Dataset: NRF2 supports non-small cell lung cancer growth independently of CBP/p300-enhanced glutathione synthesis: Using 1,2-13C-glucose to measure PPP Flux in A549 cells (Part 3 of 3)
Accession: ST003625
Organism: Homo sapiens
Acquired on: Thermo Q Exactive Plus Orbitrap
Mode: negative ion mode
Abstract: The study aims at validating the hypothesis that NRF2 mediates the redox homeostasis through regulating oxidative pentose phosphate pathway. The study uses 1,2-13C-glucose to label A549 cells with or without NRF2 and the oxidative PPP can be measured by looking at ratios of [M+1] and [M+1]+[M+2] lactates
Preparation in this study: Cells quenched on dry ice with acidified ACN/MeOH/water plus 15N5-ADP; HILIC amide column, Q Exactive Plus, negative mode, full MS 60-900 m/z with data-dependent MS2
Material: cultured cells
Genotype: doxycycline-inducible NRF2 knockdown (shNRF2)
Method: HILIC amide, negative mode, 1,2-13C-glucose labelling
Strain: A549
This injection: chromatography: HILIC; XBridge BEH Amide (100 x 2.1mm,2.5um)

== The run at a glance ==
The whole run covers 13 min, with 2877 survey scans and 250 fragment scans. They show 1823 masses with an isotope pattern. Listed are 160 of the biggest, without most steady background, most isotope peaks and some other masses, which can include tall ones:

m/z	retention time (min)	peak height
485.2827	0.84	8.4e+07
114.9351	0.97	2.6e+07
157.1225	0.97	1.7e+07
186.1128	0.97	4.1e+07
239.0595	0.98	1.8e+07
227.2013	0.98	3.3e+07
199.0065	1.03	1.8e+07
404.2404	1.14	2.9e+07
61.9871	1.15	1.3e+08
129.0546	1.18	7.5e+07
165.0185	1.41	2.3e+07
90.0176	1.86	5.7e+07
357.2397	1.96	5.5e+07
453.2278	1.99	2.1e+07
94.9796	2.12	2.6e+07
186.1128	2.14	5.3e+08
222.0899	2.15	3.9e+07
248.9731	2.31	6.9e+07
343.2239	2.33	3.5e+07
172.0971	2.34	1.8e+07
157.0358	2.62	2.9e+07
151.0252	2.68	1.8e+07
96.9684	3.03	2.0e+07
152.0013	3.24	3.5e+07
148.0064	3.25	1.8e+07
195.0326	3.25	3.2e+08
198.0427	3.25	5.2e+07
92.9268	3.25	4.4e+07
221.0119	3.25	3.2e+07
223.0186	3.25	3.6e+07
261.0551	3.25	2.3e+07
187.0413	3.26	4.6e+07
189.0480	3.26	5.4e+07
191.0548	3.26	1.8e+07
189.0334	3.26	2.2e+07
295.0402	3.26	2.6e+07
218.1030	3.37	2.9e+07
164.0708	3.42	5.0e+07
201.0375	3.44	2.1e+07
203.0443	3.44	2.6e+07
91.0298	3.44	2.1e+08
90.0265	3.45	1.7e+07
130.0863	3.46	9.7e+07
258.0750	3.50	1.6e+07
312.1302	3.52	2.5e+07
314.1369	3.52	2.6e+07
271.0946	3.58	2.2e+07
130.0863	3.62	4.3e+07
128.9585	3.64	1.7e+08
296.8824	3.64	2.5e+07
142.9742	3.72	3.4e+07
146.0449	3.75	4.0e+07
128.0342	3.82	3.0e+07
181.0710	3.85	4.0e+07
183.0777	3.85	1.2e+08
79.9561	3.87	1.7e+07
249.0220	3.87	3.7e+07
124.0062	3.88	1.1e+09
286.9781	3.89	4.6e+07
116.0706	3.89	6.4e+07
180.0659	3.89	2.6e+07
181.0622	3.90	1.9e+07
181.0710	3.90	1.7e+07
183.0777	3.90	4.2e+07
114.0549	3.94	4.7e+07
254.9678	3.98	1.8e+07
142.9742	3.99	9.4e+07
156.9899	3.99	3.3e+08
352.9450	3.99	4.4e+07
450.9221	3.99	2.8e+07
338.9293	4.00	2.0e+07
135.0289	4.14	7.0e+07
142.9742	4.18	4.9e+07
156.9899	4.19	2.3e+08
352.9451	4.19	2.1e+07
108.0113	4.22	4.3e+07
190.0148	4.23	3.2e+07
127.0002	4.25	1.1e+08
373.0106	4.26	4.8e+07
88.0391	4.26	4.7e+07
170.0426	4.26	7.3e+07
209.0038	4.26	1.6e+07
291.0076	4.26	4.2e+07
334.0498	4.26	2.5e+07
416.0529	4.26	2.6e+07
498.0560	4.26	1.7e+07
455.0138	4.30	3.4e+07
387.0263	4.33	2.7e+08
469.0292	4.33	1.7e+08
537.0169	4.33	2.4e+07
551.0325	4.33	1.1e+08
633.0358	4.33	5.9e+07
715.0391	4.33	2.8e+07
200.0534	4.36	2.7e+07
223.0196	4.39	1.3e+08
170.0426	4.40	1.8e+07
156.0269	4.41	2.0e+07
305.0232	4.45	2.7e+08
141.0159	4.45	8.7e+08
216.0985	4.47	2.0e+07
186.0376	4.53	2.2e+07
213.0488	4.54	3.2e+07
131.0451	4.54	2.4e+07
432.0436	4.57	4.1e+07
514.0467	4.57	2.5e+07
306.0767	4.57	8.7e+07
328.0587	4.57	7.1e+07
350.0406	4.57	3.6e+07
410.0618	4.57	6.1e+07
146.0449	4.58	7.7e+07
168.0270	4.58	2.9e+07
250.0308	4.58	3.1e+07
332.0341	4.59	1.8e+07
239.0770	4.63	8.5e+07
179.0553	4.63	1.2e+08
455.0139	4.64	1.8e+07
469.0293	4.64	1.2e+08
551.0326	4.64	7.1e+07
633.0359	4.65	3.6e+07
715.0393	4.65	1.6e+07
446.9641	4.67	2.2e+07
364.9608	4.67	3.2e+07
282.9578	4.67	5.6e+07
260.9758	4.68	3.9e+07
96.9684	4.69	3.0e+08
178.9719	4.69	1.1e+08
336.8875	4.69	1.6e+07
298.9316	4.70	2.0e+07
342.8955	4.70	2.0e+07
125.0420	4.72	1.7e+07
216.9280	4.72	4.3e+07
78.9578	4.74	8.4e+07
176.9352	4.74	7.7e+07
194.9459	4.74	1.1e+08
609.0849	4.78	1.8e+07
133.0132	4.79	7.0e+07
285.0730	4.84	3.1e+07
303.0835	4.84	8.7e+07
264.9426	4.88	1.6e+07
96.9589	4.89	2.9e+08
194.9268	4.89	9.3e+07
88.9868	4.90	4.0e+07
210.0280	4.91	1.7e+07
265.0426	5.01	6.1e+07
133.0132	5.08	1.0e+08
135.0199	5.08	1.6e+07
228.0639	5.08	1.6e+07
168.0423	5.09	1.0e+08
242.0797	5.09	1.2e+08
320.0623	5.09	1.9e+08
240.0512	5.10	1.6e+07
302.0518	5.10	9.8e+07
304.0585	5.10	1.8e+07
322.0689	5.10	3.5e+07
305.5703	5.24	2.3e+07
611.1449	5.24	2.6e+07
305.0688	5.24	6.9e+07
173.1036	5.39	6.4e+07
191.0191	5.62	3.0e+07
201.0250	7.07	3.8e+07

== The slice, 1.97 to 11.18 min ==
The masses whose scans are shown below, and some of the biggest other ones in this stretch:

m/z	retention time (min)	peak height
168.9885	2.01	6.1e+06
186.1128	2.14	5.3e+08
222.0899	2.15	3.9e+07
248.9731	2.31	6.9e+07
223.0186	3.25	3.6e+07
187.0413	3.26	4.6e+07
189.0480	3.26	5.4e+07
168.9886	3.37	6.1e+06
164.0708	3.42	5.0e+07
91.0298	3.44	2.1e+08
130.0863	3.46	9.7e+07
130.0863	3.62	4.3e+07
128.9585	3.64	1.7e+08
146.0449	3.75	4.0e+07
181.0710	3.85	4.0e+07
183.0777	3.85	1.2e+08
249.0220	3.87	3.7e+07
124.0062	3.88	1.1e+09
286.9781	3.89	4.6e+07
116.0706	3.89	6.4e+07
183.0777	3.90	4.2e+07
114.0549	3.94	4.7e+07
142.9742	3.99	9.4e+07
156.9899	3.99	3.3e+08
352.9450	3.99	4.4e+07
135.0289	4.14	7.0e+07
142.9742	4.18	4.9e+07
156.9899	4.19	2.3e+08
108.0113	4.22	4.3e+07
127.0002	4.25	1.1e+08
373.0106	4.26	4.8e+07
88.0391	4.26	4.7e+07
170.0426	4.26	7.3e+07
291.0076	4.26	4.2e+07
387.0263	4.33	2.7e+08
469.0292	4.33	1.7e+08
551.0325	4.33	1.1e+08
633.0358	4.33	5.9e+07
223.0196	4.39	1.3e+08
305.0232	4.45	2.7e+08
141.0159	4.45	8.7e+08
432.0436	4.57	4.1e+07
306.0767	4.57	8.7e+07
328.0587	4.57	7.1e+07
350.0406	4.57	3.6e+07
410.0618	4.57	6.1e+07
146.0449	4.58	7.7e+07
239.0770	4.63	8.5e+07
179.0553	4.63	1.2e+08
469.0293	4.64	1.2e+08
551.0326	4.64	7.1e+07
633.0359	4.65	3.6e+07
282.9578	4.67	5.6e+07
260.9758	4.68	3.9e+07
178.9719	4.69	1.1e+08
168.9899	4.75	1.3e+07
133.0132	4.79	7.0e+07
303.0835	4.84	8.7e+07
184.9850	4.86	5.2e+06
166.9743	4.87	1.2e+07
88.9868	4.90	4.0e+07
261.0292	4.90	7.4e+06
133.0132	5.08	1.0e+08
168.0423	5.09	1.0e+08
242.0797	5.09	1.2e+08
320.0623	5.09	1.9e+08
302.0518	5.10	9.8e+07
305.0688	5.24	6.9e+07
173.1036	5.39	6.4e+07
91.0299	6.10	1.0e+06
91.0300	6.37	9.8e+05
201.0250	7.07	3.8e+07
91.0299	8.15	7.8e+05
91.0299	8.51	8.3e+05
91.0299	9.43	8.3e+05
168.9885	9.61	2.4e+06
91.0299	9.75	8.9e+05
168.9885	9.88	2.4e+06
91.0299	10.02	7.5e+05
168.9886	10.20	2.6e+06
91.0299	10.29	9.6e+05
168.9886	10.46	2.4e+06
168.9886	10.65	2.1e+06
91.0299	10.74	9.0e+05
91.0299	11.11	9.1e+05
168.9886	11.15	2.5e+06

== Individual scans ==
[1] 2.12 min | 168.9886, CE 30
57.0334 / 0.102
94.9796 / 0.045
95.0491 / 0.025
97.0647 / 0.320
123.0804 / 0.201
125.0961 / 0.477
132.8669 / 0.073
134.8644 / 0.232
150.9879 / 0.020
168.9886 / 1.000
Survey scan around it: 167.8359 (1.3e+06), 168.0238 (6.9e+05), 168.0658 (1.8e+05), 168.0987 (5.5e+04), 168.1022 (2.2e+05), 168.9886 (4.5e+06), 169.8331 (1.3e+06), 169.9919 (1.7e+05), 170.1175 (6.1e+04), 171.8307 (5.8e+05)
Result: Likely inorganic or metal-containing ion. This scan alone may not settle the call.

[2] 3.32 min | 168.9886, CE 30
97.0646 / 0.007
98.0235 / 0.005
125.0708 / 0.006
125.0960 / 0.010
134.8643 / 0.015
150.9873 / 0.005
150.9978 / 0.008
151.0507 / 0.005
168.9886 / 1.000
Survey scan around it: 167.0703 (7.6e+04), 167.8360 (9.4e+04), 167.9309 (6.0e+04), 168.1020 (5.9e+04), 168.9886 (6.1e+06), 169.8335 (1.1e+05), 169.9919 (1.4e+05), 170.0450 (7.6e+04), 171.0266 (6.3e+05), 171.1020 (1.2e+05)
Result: Likely inorganic or metal-containing ion. This scan alone may not settle the call.

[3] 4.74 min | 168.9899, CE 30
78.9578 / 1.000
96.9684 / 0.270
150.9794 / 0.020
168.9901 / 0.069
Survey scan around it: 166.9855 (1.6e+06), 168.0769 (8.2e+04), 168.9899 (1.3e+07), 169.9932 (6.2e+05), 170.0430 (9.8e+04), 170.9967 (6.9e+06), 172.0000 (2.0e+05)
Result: Likely Glyceraldehyde 3-phosphate, O=CC(O)COP(=O)(O)O (C3H7O6P, [M-H]-).
Ranked candidates for C3H7O6P [M-H]-: Glyceraldehyde 3-phosphate, O=CC(O)COP(=O)(O)O: 0.74; other: 0.26
Annotated peaks: m/z 168.9901 C3H6O6P- precursor; m/z 96.9684 H2O4P- dihydrogen phosphate; m/z 78.9578 O3P- metaphosphate

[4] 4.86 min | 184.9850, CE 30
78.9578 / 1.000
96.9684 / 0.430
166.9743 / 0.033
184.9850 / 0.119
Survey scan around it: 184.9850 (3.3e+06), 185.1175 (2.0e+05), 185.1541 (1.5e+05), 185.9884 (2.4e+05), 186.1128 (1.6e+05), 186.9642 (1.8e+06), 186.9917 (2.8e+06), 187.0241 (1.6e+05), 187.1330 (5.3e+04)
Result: [M-H]- of C3H7O7P; best candidate, uncertain: 3-phosphoglyceric acid, O=C(O)C(O)COP(=O)(O)O.
Ranked candidates for C3H7O7P [M-H]-: 3-phosphoglyceric acid, O=C(O)C(O)COP(=O)(O)O: 0.59; 2-phosphoglyceric acid, O=C(O)C(CO)OP(=O)(O)O: 0.22; phosphono 2,3-dihydroxypropanoate, O=C(OP(=O)(O)O)C(O)CO: 0.03; other: 0.16
Annotated peaks: m/z 184.9850 C3H6O7P- precursor; m/z 96.9684 H2O4P- (loss of C3H4O3); m/z 78.9578 O3P-

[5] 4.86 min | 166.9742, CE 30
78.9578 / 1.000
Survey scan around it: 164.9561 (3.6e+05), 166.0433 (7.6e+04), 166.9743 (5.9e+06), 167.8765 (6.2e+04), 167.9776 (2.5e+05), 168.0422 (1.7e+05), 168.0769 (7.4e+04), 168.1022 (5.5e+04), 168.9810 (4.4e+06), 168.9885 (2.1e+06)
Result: Appears at about the same time as scan 4, and the two masses fit one molecule, C3H7O7P, as [M-H]- there and [M-H-H2O]- here. That would make the ion C3H4O6P-.
Annotated peaks: m/z 78.9578 O3P- (loss of C3H4O3)

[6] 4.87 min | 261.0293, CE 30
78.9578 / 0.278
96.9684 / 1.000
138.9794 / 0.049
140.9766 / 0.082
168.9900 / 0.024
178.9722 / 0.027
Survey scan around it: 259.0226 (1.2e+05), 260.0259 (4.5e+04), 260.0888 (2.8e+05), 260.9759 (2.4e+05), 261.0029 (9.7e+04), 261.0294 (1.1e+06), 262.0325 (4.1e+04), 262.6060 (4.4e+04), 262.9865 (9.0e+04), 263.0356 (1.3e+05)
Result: Likely inorganic or metal-containing ion. This scan alone may not settle the call.

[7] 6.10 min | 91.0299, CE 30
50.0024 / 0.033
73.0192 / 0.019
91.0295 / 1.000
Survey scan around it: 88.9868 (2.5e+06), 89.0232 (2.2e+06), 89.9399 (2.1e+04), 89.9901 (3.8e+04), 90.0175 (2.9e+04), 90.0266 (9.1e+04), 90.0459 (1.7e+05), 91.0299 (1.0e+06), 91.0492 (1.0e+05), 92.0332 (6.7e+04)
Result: Ion C5H3N2-, likely [M-H]- of C5H4N2; structure open. This scan alone may not settle the call.
Ranked candidates for C5H4N2 [M-H]-: Pyrrole-2-carbonitrile, N#Cc1ccc[nH]1: 0.31; 1H-pyrrole-3-carbonitrile, N#Cc1cc[nH]c1: 0.05; pent-2-enedinitrile, N#CC=CCC#N: 0.03; other: 0.61
Annotated peaks: m/z 91.0295 C5H3N2- precursor; m/z 50.0024 C3N- (loss of C2H3N)

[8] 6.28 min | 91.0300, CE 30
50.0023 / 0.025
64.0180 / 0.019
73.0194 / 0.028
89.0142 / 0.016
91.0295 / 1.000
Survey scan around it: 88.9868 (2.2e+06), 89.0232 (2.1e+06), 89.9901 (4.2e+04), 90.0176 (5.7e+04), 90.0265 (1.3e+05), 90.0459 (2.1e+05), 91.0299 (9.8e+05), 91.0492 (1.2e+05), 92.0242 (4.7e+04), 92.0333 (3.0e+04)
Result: Tentative composition C5H3N2-.

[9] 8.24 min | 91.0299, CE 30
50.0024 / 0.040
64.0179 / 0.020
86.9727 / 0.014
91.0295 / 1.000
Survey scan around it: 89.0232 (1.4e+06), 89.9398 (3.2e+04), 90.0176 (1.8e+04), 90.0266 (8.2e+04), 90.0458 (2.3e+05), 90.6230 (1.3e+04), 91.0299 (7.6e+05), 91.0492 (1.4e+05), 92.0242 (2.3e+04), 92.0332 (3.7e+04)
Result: Ion C5H3N2-, likely [M-H]- of C5H4N2; structure open.
Ranked candidates for C5H4N2 [M-H]-: Pyrrole-2-carbonitrile, N#Cc1ccc[nH]1: 0.19; 1H-pyrrole-3-carbonitrile, N#Cc1cc[nH]c1: 0.09; other: 0.72
Annotated peaks: m/z 91.0295 C5H3N2- precursor; m/z 64.0179 C4H2N- (loss of HCN); m/z 50.0024 C3N- (loss of C2H3N)

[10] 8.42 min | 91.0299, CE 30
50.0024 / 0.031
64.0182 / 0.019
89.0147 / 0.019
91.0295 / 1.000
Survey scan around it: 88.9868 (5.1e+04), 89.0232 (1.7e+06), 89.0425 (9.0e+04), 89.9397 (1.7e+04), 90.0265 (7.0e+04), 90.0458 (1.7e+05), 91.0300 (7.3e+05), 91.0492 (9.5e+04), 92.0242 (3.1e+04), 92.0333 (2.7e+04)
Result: Ion C5H3N2-, likely [M-H]- of C5H4N2; structure open.
Ranked candidates for C5H4N2 [M-H]-: Pyrrole-2-carbonitrile, N#Cc1ccc[nH]1: 0.14; 1H-pyrrole-3-carbonitrile, N#Cc1cc[nH]c1: 0.12; other: 0.74
Annotated peaks: m/z 91.0295 C5H3N2- precursor; m/z 64.0182 C4H2N- (loss of HCN); m/z 50.0024 C3N- (loss of C2H3N)

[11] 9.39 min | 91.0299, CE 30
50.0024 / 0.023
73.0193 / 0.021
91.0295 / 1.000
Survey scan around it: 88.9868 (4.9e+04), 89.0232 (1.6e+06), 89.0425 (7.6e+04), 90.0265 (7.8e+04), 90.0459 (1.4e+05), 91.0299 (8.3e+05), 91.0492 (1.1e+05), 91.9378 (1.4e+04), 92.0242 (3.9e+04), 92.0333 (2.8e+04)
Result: Ion C5H3N2-, likely [M-H]- of C5H4N2; structure open. This scan alone may not settle the call.
Ranked candidates for C5H4N2 [M-H]-: Pyrrole-2-carbonitrile, N#Cc1ccc[nH]1: 0.21; 1H-pyrrole-3-carbonitrile, N#Cc1cc[nH]c1: 0.09; other: 0.70
Annotated peaks: m/z 91.0295 C5H3N2- precursor; m/z 50.0024 C3N- (loss of C2H3N)

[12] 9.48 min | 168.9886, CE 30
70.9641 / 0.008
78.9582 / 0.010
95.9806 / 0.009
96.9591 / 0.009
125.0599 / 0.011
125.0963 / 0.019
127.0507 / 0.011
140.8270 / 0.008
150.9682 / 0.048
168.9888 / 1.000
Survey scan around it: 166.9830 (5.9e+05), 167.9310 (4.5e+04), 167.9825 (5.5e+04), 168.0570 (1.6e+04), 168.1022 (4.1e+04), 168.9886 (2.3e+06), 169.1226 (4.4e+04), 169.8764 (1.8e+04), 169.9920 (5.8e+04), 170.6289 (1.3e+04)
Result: Likely inorganic or metal-containing ion. This scan alone may not settle the call.

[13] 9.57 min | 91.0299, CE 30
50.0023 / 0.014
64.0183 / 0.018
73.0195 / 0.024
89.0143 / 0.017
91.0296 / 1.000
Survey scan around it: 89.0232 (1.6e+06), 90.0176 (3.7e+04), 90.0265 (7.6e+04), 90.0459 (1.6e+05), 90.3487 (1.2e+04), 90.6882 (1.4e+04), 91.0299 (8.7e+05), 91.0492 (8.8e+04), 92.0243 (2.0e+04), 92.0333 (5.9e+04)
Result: Ion formula C5H3N2-; adduct and structure open. This scan alone may not settle the call.

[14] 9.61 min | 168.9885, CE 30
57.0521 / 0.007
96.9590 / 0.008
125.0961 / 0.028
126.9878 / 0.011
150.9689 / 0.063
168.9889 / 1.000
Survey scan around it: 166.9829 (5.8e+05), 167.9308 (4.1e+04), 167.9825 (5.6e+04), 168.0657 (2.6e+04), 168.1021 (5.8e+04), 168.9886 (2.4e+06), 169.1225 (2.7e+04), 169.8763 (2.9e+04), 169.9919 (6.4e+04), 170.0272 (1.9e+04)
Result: Likely inorganic or metal-containing ion.

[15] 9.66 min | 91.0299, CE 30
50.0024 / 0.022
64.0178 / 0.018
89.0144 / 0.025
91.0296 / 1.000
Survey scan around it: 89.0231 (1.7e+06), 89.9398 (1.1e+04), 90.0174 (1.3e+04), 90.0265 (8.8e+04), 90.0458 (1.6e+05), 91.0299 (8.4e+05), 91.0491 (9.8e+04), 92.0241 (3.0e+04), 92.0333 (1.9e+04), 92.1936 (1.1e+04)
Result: Ion C5H3N2-, likely [M-H]- of C5H4N2; structure open.
Ranked candidates for C5H4N2 [M-H]-: Pyrrole-2-carbonitrile, N#Cc1ccc[nH]1: 0.14; 1H-pyrrole-3-carbonitrile, N#Cc1cc[nH]c1: 0.12; other: 0.74
Annotated peaks: m/z 91.0296 C5H3N2- precursor; m/z 64.0178 C4H2N- (loss of HCN); m/z 50.0024 C3N- (loss of C2H3N)

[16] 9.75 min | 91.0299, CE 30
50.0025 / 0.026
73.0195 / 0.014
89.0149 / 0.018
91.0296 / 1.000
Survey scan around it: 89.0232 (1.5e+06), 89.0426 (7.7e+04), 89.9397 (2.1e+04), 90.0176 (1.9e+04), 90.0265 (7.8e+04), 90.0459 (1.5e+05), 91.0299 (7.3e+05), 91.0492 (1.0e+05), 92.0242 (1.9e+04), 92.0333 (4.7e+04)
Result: Ion formula C5H3N2-; adduct and structure open. This scan alone may not settle the call.

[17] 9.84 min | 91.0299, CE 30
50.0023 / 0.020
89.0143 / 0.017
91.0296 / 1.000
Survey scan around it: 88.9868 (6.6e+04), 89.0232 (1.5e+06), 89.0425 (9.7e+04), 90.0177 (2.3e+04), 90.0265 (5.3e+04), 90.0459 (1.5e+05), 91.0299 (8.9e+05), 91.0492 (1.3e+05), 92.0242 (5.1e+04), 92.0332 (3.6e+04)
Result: Ion C5H3N2-, likely [M-H]- of C5H4N2; structure open.
Ranked candidates for C5H4N2 [M-H]-: Pyrrole-2-carbonitrile, N#Cc1ccc[nH]1: 0.23; 1H-pyrrole-3-carbonitrile, N#Cc1cc[nH]c1: 0.08; other: 0.69
Annotated peaks: m/z 91.0296 C5H3N2- precursor; m/z 50.0023 C3N- (loss of C2H3N)

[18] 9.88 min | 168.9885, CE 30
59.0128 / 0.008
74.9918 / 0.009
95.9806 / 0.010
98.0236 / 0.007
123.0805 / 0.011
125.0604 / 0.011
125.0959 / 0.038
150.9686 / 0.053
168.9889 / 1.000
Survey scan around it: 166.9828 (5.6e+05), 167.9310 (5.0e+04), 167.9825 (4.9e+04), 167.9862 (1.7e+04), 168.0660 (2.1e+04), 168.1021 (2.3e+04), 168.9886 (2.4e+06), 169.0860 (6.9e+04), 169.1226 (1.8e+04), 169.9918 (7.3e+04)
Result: Likely inorganic or metal-containing ion.

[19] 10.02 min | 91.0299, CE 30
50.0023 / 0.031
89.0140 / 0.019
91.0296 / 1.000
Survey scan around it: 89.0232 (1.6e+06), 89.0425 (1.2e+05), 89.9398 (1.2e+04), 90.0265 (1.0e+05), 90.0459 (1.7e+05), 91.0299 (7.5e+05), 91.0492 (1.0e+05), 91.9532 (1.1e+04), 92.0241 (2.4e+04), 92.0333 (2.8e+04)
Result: Ion C5H3N2-, likely [M-H]- of C5H4N2; structure open.
Ranked candidates for C5H4N2 [M-H]-: Pyrrole-2-carbonitrile, N#Cc1ccc[nH]1: 0.23; 1H-pyrrole-3-carbonitrile, N#Cc1cc[nH]c1: 0.08; other: 0.69
Annotated peaks: m/z 91.0296 C5H3N2- precursor; m/z 50.0023 C3N- (loss of C2H3N)

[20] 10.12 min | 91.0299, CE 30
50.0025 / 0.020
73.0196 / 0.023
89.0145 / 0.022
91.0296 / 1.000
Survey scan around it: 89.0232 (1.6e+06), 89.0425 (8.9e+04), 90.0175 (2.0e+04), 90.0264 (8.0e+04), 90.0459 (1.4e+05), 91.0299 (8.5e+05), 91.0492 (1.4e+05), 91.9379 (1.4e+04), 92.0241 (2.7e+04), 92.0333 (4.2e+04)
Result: Tentative composition C5H3N2-. This scan alone may not settle the call.

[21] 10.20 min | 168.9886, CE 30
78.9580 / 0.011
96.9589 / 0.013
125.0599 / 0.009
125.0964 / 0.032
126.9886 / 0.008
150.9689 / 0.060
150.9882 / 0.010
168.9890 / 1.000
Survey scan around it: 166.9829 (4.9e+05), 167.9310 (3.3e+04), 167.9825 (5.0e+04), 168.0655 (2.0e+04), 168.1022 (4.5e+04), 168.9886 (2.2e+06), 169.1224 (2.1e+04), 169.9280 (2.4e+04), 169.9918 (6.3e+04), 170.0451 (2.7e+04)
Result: Likely inorganic or metal-containing ion. This scan alone may not settle the call.

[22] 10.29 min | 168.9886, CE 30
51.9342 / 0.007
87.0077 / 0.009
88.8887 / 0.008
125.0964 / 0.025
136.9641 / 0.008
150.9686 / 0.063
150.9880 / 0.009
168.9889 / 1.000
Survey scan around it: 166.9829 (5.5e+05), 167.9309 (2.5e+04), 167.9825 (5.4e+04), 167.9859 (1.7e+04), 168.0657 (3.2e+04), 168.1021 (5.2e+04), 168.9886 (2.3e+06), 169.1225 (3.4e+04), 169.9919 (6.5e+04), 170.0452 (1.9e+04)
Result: Likely inorganic or metal-containing ion. This scan alone may not settle the call.

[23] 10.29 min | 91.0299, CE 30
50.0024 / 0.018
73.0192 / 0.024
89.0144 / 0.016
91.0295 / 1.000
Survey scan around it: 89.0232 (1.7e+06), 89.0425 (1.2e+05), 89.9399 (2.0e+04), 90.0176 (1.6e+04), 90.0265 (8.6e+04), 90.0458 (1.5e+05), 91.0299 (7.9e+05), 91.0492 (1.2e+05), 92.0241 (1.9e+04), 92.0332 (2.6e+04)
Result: Ion formula C5H3N2-; adduct and structure open. This scan alone may not settle the call.

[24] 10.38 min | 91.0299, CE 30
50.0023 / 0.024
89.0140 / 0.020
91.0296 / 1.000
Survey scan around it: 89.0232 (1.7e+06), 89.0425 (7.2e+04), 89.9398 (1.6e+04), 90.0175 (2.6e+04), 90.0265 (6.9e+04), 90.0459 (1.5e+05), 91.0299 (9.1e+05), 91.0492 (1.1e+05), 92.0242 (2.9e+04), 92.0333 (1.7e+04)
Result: Ion C5H3N2-, likely [M-H]- of C5H4N2; structure open.
Ranked candidates for C5H4N2 [M-H]-: Pyrrole-2-carbonitrile, N#Cc1ccc[nH]1: 0.23; 1H-pyrrole-3-carbonitrile, N#Cc1cc[nH]c1: 0.08; other: 0.69
Annotated peaks: m/z 91.0296 C5H3N2- precursor; m/z 50.0023 C3N- (loss of C2H3N)

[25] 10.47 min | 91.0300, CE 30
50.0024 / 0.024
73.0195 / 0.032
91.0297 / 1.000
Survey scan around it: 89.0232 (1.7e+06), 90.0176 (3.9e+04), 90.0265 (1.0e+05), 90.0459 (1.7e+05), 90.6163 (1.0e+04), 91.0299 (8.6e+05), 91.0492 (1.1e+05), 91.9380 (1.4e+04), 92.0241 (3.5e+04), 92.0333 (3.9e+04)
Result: Ion formula C5H3N2-; adduct and structure open. This scan alone may not settle the call.

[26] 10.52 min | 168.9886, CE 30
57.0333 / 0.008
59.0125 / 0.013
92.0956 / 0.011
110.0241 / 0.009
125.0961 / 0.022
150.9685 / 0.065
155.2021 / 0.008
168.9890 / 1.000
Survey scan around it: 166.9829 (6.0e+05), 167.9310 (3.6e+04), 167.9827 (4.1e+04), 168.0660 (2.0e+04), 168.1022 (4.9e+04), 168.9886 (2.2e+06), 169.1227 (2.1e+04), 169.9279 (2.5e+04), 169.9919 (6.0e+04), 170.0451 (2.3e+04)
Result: Likely inorganic or metal-containing ion. This scan alone may not settle the call.

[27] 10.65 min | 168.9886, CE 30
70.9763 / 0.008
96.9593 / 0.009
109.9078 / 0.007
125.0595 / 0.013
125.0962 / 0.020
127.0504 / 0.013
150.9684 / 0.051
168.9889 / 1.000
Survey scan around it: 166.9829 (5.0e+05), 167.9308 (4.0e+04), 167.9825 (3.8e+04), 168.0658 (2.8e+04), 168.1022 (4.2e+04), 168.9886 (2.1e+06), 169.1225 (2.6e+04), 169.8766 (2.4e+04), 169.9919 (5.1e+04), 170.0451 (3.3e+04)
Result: Likely inorganic or metal-containing ion. This scan alone may not settle the call.

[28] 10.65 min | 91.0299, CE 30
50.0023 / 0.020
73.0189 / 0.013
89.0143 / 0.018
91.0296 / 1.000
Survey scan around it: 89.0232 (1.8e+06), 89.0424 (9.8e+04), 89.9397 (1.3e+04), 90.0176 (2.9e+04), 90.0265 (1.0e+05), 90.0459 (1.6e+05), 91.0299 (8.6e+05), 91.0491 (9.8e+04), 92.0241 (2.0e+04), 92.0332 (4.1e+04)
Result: Tentative composition C5H3N2-. This scan alone may not settle the call.

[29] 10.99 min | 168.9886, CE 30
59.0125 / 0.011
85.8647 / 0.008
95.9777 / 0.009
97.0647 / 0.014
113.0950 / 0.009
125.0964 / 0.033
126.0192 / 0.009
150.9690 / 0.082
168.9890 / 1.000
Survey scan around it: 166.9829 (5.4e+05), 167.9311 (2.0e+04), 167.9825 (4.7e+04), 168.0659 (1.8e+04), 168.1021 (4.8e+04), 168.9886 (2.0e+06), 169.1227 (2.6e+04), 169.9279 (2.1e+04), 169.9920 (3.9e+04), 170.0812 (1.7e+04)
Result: Likely inorganic or metal-containing ion. This scan alone may not settle the call.

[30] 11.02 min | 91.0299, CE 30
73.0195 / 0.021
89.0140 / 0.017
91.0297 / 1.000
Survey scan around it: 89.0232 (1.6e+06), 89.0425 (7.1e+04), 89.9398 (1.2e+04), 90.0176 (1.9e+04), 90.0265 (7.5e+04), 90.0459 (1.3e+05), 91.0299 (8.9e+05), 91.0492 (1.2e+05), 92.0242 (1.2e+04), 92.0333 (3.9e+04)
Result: Tentative composition C5H3N2-. This scan alone may not settle the call.

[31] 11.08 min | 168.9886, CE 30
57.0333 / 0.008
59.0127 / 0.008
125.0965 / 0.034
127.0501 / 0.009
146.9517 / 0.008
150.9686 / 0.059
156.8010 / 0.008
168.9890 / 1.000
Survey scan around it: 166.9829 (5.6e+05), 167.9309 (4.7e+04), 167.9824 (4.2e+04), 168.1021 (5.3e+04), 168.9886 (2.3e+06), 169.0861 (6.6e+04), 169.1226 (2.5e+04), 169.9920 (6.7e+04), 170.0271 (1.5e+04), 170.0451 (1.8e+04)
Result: Likely inorganic or metal-containing ion. This scan alone may not settle the call.

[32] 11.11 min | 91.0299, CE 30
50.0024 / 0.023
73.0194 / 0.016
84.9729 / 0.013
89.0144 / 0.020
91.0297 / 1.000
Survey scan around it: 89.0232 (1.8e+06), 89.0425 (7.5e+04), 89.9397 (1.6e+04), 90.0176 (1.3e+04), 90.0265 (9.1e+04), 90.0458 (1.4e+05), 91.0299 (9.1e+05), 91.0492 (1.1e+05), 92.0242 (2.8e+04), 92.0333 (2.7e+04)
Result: Tentative composition C5H3N2-. This scan alone may not settle the call.

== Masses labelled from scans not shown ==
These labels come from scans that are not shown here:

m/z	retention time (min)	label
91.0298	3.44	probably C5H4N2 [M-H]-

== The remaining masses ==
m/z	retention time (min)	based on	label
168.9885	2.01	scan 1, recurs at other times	probably an inorganic or metal-containing ion (perhaps background, or a peak's tail)
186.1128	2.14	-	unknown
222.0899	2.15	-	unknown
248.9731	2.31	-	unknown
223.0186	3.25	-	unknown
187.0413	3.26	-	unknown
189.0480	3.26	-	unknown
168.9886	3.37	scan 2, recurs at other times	probably an inorganic or metal-containing ion (perhaps background, or a peak's tail)
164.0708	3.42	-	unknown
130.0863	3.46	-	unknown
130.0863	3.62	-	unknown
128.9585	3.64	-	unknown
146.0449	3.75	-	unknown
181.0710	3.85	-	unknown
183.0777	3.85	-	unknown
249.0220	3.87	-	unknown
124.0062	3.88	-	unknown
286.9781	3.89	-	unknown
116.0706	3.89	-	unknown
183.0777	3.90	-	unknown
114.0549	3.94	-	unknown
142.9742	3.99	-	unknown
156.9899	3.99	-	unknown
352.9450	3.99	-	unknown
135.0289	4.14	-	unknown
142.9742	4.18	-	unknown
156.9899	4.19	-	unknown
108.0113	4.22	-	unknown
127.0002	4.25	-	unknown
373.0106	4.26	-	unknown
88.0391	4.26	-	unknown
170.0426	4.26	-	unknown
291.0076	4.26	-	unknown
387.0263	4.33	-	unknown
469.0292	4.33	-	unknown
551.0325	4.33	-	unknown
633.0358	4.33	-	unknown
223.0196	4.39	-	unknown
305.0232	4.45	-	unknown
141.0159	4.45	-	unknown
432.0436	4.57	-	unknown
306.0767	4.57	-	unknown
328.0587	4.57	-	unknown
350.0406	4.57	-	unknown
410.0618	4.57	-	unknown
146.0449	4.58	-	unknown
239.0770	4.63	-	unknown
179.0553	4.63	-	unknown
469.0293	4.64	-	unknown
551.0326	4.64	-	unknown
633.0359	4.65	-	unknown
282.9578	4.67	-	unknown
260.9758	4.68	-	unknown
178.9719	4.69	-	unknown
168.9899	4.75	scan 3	likely Glyceraldehyde 3-phosphate, C3H7O6P [M-H]-
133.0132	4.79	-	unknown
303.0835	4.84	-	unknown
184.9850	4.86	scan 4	tentatively 3-phosphoglyceric acid, C3H7O7P [M-H]-
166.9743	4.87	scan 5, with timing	probably [M-H-H2O]- of the molecule that gives 184.9850 (tentatively 3-phosphoglyceric acid)
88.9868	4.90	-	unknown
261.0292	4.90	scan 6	probably an inorganic or metal-containing ion
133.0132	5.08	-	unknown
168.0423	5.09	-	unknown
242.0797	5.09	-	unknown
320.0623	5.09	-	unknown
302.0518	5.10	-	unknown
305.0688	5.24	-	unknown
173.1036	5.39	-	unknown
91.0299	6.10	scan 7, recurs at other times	probably C5H4N2 [M-H]- (perhaps background, or a peak's tail)
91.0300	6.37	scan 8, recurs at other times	tentatively C5H3N2- (perhaps background, or a peak's tail)
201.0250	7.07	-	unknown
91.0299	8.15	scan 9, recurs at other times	probably C5H4N2 [M-H]- (perhaps background, or a peak's tail)
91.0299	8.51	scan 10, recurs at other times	probably C5H4N2 [M-H]- (perhaps background, or a peak's tail)
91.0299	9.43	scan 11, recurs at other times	probably C5H4N2 [M-H]- (perhaps background, or a peak's tail)
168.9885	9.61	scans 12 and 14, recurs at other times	probably an inorganic or metal-containing ion (perhaps background, or a peak's tail)
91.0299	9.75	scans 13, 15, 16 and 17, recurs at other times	probably C5H4N2 [M-H]- (perhaps background, or a peak's tail)
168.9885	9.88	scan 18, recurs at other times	probably an inorganic or metal-containing ion (perhaps background, or a peak's tail)
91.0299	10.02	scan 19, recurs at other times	probably C5H4N2 [M-H]- (perhaps background, or a peak's tail)
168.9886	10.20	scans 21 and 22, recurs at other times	probably an inorganic or metal-containing ion (perhaps background, or a peak's tail)
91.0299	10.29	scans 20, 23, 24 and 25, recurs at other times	probably C5H4N2 [M-H]- (perhaps background, or a peak's tail)
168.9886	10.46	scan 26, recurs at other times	probably an inorganic or metal-containing ion (perhaps background, or a peak's tail)
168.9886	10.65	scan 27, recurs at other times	probably an inorganic or metal-containing ion (perhaps background, or a peak's tail)
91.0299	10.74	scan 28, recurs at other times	tentatively C5H3N2- (perhaps background, or a peak's tail)
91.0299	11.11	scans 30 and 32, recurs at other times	tentatively C5H3N2- (perhaps background, or a peak's tail)
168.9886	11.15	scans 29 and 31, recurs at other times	probably an inorganic or metal-containing ion (perhaps background, or a peak's tail)

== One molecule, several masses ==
- At 4.86 min, 2 masses probably come from one molecule, tentatively 3-phosphoglyceric acid (C3H7O7P): 184.9850 [M-H]- and 166.9743 [M-H-H2O]-.